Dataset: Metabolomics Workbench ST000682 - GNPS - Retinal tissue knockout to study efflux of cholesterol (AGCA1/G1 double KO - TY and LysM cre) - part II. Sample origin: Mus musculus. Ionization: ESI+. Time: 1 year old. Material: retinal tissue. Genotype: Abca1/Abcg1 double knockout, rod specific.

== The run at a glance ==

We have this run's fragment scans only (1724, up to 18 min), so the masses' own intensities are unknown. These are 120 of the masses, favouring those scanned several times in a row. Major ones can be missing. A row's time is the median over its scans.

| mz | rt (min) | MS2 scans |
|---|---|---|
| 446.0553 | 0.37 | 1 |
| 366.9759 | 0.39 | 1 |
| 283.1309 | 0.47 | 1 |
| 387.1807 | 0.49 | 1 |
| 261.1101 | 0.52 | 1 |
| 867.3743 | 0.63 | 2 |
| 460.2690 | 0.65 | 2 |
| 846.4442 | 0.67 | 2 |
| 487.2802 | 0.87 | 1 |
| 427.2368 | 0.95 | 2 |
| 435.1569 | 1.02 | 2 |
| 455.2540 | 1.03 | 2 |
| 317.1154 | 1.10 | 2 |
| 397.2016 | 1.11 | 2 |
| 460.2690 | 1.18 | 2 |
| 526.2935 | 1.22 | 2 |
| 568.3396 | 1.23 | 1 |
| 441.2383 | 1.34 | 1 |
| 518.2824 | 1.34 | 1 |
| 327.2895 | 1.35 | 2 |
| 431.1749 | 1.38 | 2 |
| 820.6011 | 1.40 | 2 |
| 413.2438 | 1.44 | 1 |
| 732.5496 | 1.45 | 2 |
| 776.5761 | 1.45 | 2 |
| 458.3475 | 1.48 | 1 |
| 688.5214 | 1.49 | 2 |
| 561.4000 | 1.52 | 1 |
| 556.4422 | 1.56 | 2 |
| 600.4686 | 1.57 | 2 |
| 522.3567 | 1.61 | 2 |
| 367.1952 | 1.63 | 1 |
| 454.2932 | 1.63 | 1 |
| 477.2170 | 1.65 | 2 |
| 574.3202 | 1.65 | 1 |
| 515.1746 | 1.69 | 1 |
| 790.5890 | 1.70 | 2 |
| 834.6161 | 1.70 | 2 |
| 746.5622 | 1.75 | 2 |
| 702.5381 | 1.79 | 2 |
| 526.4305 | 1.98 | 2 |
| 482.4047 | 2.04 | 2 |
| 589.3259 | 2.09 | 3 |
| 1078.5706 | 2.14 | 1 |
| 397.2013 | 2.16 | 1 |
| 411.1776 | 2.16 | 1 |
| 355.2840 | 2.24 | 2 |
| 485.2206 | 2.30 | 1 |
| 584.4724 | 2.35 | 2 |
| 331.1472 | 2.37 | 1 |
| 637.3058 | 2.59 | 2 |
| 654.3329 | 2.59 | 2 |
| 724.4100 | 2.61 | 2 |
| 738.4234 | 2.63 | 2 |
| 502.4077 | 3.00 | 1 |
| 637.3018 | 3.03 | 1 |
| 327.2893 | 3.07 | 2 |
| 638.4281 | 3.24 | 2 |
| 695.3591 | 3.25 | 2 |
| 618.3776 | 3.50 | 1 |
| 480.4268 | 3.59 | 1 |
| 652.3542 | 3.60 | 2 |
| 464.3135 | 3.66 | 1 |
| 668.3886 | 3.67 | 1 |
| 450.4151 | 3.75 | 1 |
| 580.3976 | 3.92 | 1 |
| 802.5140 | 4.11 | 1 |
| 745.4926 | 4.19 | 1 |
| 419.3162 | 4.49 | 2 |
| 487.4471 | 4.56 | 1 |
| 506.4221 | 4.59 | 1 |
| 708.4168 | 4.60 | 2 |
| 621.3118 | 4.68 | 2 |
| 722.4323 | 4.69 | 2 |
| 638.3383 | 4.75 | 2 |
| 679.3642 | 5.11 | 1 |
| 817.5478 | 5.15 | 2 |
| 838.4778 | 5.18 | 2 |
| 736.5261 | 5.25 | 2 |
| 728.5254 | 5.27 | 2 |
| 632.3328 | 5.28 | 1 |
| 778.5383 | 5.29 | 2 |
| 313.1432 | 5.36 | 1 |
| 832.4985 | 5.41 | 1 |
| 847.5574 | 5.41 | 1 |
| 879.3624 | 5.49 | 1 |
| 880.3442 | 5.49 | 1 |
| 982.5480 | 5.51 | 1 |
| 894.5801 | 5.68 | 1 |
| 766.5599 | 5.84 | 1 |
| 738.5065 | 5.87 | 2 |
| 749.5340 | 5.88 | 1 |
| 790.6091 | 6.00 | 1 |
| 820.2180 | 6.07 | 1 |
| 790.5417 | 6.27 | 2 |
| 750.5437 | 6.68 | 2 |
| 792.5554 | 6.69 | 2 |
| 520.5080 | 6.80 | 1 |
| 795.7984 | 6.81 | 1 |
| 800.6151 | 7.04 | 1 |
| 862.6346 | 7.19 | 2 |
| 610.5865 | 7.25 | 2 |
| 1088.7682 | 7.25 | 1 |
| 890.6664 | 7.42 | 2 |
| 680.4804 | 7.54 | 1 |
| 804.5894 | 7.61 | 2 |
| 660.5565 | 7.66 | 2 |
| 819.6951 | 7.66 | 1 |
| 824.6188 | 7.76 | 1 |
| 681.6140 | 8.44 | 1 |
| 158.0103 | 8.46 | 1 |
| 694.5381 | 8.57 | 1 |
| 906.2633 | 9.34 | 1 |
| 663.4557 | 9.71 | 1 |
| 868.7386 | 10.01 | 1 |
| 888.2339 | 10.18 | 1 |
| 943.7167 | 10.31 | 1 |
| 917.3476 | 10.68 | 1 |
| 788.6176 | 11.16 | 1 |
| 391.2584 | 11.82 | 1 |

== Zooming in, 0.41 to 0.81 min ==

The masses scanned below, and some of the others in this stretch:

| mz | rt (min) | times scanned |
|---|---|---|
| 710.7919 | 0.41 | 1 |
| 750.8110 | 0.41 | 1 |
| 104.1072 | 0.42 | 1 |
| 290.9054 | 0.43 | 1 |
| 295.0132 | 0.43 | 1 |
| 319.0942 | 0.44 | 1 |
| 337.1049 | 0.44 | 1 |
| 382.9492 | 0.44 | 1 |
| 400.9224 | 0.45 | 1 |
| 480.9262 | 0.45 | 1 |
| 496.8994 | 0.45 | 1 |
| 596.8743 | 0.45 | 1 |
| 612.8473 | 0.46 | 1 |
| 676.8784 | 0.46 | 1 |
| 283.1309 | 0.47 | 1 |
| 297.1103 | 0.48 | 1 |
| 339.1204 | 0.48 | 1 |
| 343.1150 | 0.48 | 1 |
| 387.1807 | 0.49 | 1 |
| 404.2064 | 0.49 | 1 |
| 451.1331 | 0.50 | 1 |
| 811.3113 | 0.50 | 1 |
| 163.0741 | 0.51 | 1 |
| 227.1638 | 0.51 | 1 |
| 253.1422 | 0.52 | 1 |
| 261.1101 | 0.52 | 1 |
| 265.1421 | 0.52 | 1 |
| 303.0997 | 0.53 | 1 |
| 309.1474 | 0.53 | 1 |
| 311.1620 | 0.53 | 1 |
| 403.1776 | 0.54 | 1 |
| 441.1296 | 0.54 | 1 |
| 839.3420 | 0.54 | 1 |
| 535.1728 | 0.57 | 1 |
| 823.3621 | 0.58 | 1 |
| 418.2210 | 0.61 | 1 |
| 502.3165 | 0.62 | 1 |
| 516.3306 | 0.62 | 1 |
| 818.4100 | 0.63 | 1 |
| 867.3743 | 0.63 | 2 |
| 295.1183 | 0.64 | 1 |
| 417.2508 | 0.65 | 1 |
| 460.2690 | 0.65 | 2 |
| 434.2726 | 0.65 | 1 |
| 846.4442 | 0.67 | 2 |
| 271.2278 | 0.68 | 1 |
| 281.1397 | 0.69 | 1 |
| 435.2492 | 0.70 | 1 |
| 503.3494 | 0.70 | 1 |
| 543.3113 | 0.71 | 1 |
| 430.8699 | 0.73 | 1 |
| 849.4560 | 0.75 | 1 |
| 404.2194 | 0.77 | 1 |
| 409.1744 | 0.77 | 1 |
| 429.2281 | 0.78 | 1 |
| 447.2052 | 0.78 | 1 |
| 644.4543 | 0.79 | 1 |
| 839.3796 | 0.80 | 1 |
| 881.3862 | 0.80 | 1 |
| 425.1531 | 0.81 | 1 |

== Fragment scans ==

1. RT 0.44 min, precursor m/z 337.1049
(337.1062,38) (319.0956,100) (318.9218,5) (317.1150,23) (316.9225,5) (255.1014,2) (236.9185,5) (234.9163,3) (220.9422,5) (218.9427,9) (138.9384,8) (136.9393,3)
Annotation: Ion formula probably C20H17O5+. Possibly formed in the source.
Peaks:
- 337.1062: precursor
- 319.0956: C20H15O4+ loss of H2O

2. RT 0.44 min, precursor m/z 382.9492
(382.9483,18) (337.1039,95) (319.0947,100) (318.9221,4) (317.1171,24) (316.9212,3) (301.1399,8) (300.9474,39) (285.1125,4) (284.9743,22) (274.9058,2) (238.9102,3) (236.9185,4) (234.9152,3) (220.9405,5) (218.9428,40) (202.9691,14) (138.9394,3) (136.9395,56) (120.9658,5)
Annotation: Likely inorganic or metal-containing ion. A better scan would help confirm this.

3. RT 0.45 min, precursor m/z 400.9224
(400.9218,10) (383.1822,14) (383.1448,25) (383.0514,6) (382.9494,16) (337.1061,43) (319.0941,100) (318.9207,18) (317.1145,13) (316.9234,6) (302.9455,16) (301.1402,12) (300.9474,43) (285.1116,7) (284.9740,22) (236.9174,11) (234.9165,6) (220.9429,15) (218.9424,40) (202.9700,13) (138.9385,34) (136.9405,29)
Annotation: Likely inorganic or metal-containing ion. A better scan would help confirm this.

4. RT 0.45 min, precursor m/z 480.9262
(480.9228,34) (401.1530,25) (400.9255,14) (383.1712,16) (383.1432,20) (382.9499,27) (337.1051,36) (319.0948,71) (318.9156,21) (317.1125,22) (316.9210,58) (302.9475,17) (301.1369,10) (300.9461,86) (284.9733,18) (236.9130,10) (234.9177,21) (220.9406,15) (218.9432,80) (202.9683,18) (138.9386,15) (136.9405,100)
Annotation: Likely inorganic or metal-containing ion.

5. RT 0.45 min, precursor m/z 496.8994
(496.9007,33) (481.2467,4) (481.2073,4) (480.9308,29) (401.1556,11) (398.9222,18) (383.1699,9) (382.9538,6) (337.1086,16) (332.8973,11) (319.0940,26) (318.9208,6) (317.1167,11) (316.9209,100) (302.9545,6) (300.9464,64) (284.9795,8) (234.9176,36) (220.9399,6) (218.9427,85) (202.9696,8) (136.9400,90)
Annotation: Likely inorganic or metal-containing ion.

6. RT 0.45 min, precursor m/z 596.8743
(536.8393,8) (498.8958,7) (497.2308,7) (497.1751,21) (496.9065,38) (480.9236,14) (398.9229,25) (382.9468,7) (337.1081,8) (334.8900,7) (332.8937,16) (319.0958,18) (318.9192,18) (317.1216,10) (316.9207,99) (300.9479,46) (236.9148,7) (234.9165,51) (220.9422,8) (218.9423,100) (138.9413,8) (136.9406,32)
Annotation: Likely inorganic or metal-containing ion.

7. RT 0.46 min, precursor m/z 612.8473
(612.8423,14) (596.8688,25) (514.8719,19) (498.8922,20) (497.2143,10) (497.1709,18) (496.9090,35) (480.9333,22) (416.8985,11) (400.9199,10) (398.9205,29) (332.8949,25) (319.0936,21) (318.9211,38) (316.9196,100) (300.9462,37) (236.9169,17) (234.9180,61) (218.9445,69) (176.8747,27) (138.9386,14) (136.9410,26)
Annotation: Likely inorganic or metal-containing ion. A better scan would help confirm this.

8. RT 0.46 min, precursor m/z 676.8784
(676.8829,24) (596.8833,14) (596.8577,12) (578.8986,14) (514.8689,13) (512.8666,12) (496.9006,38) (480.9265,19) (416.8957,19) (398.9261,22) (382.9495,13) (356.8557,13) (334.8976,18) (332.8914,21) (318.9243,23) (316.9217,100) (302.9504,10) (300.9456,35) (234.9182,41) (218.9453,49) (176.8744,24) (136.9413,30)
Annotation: Likely inorganic or metal-containing ion. A better scan would help confirm this.

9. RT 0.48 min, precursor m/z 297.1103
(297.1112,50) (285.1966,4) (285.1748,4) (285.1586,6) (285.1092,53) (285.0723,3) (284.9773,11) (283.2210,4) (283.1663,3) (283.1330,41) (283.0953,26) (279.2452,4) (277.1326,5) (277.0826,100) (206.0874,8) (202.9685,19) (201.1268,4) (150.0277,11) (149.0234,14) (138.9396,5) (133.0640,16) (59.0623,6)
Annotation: Ion formula probably C16H18NaO4+.

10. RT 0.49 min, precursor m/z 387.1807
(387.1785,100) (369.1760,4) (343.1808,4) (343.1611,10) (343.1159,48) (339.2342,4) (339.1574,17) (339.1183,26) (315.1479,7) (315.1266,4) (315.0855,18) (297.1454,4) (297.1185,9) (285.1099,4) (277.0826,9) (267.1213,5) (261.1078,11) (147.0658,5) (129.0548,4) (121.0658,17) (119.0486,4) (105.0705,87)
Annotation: Likely formula C22H26O6 ([M+H]+, ion C22H27O6+).
Peaks:
- 387.1785: precursor
- 343.1159: C19H19O6+ loss of C3H8
- 339.1574: C21H23O4+ loss of CH4O2
- 315.0855: C17H15O6+ loss of C5H12
- 267.1213: C14H19O5+
- 147.0658: C6H11O4+
- 129.0548: C6H9O3+
- 121.0658: C8H9O+
- 119.0486: C8H7O+
- 105.0705: C8H9+
Ranked candidates for C22H26O6 [M+H]+:
- 39% Cc1ccc(C2OC3COC(c4ccc(C)cc4)OC3C(C(O)CO)O2)cc1
- 5% Cc1ccccc1C1OC2COC(c3ccccc3C)OC2C(C(O)CO)O1
- 5% Cc1cccc(C2OC3COC(c4cccc(C)c4)OC3C(C(O)CO)O2)c1
- 4% Cc1ccc(C2OC3COC(c4ccccc4C)OC3C(C(O)CO)O2)cc1
- 47% something else

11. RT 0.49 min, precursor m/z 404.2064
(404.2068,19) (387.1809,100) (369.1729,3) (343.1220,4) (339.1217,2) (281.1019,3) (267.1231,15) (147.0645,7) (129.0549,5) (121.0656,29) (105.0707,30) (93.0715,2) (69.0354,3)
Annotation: Comes out with scan 10, and together they fit one molecule, C22H26O6, as [M+H]+ there and [M+NH4]+ here. So this ion is probably C22H30NO6+.
Peaks:
- 404.2068: precursor
- 387.1809: C22H27O6+ loss of NH3
- 267.1231: C14H19O5+
- 147.0645: C6H11O4+
- 129.0549: C6H9O3+
- 121.0656: C8H9O+
- 105.0707: C8H9+
Ranked candidates for C22H26O6 [M+NH4]+:
- 47% Cc1ccc(C2OC3COC(c4ccc(C)cc4)OC3C(C(O)CO)O2)cc1
- 6% Cc1cccc(C2OC3COC(c4cccc(C)c4)OC3C(C(O)CO)O2)c1
- 5% Cc1ccccc1C1OC2COC(c3ccccc3C)OC2C(C(O)CO)O1
- 4% Cc1ccc(C2OCC(C3OC(c4ccc(C)cc4)OC3C(O)CO)O2)cc1
- 38% something else

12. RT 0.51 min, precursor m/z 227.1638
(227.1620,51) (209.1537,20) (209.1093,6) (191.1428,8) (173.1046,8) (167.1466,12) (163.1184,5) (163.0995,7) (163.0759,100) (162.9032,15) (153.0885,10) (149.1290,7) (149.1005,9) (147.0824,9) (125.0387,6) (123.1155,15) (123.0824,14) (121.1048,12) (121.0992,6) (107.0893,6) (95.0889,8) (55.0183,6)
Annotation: Precursor loses H2O to 209.1537. Fragments with one fitting formula: 55.0183 C3H3O+. No confident formula. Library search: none.

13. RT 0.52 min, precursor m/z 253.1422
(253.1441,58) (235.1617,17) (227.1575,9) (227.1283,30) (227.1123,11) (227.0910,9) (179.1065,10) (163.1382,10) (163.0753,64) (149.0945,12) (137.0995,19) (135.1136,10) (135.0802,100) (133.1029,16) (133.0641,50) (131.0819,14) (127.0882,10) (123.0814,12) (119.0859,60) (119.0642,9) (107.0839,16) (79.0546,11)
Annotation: Precursor loses C6H10O4 to 107.0839. Fragments with one fitting formula: 119.0859 C9H11+, 79.0546 C6H7+. Ranked ion formulas (unconfirmed): C14H21O4+ 0.16. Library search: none.

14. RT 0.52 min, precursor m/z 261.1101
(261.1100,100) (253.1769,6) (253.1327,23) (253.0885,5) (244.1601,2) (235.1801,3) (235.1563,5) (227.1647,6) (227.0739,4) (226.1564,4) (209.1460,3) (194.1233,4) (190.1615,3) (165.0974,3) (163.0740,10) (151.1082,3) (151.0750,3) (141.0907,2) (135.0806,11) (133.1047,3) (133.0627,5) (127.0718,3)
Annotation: Ion formula C13H18NaO4+; adduct and structure open. This ion alone may not settle the call.

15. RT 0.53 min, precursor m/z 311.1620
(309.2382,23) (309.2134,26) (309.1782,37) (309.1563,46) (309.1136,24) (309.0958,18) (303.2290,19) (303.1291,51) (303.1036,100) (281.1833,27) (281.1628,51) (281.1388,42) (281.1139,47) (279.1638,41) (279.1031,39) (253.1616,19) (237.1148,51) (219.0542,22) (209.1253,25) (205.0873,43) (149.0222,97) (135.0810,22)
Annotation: Fragments with one fitting formula: 135.0810 C9H11O+. No confident formula. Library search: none.

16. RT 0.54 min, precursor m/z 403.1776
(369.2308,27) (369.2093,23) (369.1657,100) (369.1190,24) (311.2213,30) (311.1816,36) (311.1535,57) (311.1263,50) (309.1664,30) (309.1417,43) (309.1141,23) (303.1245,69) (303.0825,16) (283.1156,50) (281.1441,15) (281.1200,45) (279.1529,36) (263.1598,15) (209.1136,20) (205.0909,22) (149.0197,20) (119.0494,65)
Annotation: Ion formula probably C22H27O7+. A better scan would help confirm this. Some main peaks are unassigned, so the spectrum may be mixed.

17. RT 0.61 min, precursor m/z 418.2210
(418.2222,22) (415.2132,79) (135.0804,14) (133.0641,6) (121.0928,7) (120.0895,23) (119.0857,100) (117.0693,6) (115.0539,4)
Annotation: Fragments with one fitting formula: 119.0857 C9H11+, 117.0693 C9H9+. No confident formula. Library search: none.

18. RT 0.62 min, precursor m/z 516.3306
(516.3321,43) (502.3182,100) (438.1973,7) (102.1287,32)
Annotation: Fragments with one fitting formula: 102.1287 C6H16N+. Ranked ion formulas (unconfirmed): C30H46NO6+ 0.15. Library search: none.

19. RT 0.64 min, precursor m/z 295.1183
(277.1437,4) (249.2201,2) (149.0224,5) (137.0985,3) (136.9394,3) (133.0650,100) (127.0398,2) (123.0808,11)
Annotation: Ion formula C15H19O6+; adduct and structure open.
Peaks:
- 149.0224: C8H5O3+
- 133.0650: C9H9O+
- 123.0808: C8H11O+

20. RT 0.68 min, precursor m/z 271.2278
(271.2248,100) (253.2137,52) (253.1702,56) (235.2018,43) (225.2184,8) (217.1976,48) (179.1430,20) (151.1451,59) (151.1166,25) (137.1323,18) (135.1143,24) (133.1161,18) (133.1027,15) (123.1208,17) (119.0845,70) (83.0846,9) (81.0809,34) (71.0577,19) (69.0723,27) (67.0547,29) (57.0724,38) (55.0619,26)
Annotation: Likely formula C16H30O3 ([M+H]+, ion C16H31O3+).

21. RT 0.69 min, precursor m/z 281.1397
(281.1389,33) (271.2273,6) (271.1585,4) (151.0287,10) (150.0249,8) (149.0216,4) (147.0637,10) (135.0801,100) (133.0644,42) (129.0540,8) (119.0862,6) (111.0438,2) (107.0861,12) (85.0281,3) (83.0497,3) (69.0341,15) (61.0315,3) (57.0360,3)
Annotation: Ion formula C15H21O5+; adduct and structure open.
Peaks:
- 281.1389: precursor
- 135.0801: C9H11O+
- 133.0644: C9H9O+
- 129.0540: C6H9O3+
- 119.0862: C9H11+
- 107.0861: C8H11+
- 69.0341: C4H5O+

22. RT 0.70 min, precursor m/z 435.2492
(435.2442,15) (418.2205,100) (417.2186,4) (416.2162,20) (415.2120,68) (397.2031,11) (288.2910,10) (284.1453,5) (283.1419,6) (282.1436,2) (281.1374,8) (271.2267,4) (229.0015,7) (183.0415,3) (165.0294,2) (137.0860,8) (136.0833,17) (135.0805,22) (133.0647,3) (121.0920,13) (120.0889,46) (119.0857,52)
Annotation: Precursor loses NH3 to 418.2205. Fragments with one fitting formula: 119.0857 C9H11+. No confident formula. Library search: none.

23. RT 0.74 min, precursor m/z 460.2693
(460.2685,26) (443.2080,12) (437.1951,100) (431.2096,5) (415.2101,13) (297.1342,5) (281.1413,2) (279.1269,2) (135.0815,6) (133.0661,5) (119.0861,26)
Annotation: Precursor loses C2H7N to 415.2101. Fragments with one fitting formula: 135.0815 C9H11O+, 119.0861 C9H11+. No confident formula. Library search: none.

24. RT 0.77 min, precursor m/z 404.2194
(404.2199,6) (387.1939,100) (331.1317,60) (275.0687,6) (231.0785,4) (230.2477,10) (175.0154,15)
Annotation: Likely metal adduct ion.

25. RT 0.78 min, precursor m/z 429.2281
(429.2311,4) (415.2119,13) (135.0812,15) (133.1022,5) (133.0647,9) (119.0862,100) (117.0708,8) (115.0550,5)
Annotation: Ion formula probably C25H33O6+.
Peaks:
- 429.2311: precursor
- 415.2119: C24H31O6+ loss of CH2
- 135.0812: C9H11O+
- 133.1022: C10H13+
- 133.0647: C9H9O+
- 119.0862: C9H11+
- 117.0708: C9H9+
- 115.0550: C9H7+
Ranked candidates for C25H32O6 [M+H]+:
- 9% Cc1ccc(C2OC3COC(c4ccc(C(C)C)cc4)OC3C(C(O)CO)O2)cc1C
- 5% Cc1ccc(C2OCC3OC(c4ccc(C(C)C)cc4)OC(C(O)CO)C3O2)cc1C
- 86% something else

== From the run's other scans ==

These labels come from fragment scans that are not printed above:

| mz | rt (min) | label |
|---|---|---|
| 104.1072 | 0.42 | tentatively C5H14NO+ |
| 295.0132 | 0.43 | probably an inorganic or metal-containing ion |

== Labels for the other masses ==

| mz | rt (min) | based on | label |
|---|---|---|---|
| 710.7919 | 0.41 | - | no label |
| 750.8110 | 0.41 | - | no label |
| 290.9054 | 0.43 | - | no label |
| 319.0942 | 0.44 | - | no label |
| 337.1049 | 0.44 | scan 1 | tentatively C20H17O5+ |
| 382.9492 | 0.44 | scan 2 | probably an inorganic or metal-containing ion |
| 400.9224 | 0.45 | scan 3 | probably an inorganic or metal-containing ion |
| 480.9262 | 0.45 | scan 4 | probably an inorganic or metal-containing ion |
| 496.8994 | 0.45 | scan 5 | probably an inorganic or metal-containing ion |
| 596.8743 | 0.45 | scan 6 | probably an inorganic or metal-containing ion |
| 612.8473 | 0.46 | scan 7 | probably an inorganic or metal-containing ion |
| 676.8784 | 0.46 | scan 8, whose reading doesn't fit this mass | no label |
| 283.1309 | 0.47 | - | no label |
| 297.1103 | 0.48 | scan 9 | tentatively C16H18NaO4+ |
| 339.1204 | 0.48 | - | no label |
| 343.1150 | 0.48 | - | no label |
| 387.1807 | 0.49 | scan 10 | probably C22H26O6 [M+H]+ |
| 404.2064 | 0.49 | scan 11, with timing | probably [M+NH4]+ of the molecule that gives 387.1807 (C22H26O6) |
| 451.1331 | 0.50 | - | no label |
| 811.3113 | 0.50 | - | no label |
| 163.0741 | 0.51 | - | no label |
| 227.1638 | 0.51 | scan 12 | no label |
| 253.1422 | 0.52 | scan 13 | no label |
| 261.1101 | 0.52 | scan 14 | probably C13H18NaO4+ |
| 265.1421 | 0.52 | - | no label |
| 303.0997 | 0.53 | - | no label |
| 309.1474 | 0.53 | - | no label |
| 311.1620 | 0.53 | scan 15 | no label |
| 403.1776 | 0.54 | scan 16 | tentatively C22H27O7+ (the spectrum may be mixed) |
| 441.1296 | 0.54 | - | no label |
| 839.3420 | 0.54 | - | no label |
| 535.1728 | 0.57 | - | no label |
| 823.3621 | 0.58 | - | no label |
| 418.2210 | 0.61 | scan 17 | no label |
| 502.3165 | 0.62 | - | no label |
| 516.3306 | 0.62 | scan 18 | no label |
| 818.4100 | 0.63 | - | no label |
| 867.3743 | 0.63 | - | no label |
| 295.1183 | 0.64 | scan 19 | C15H19O6+ |
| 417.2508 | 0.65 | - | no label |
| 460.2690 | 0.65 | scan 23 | no label |
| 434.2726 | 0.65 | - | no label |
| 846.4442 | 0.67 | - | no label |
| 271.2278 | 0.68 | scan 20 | probably C16H30O3 [M+H]+ |
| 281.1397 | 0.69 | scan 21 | C15H21O5+ |
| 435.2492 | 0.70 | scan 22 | no label |
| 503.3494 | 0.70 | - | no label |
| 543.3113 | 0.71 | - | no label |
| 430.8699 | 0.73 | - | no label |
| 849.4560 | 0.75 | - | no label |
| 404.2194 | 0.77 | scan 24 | probably a metal adduct ion |
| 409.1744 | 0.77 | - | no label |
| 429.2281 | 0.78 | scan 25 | tentatively C25H33O6+ |
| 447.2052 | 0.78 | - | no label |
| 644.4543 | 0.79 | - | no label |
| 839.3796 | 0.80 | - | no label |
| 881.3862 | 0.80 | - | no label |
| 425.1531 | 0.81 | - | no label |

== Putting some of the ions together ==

- At 0.49 min, 2 masses probably come from one molecule, C22H26O6: 387.1807 [M+H]+ and 404.2064 [M+NH4]+.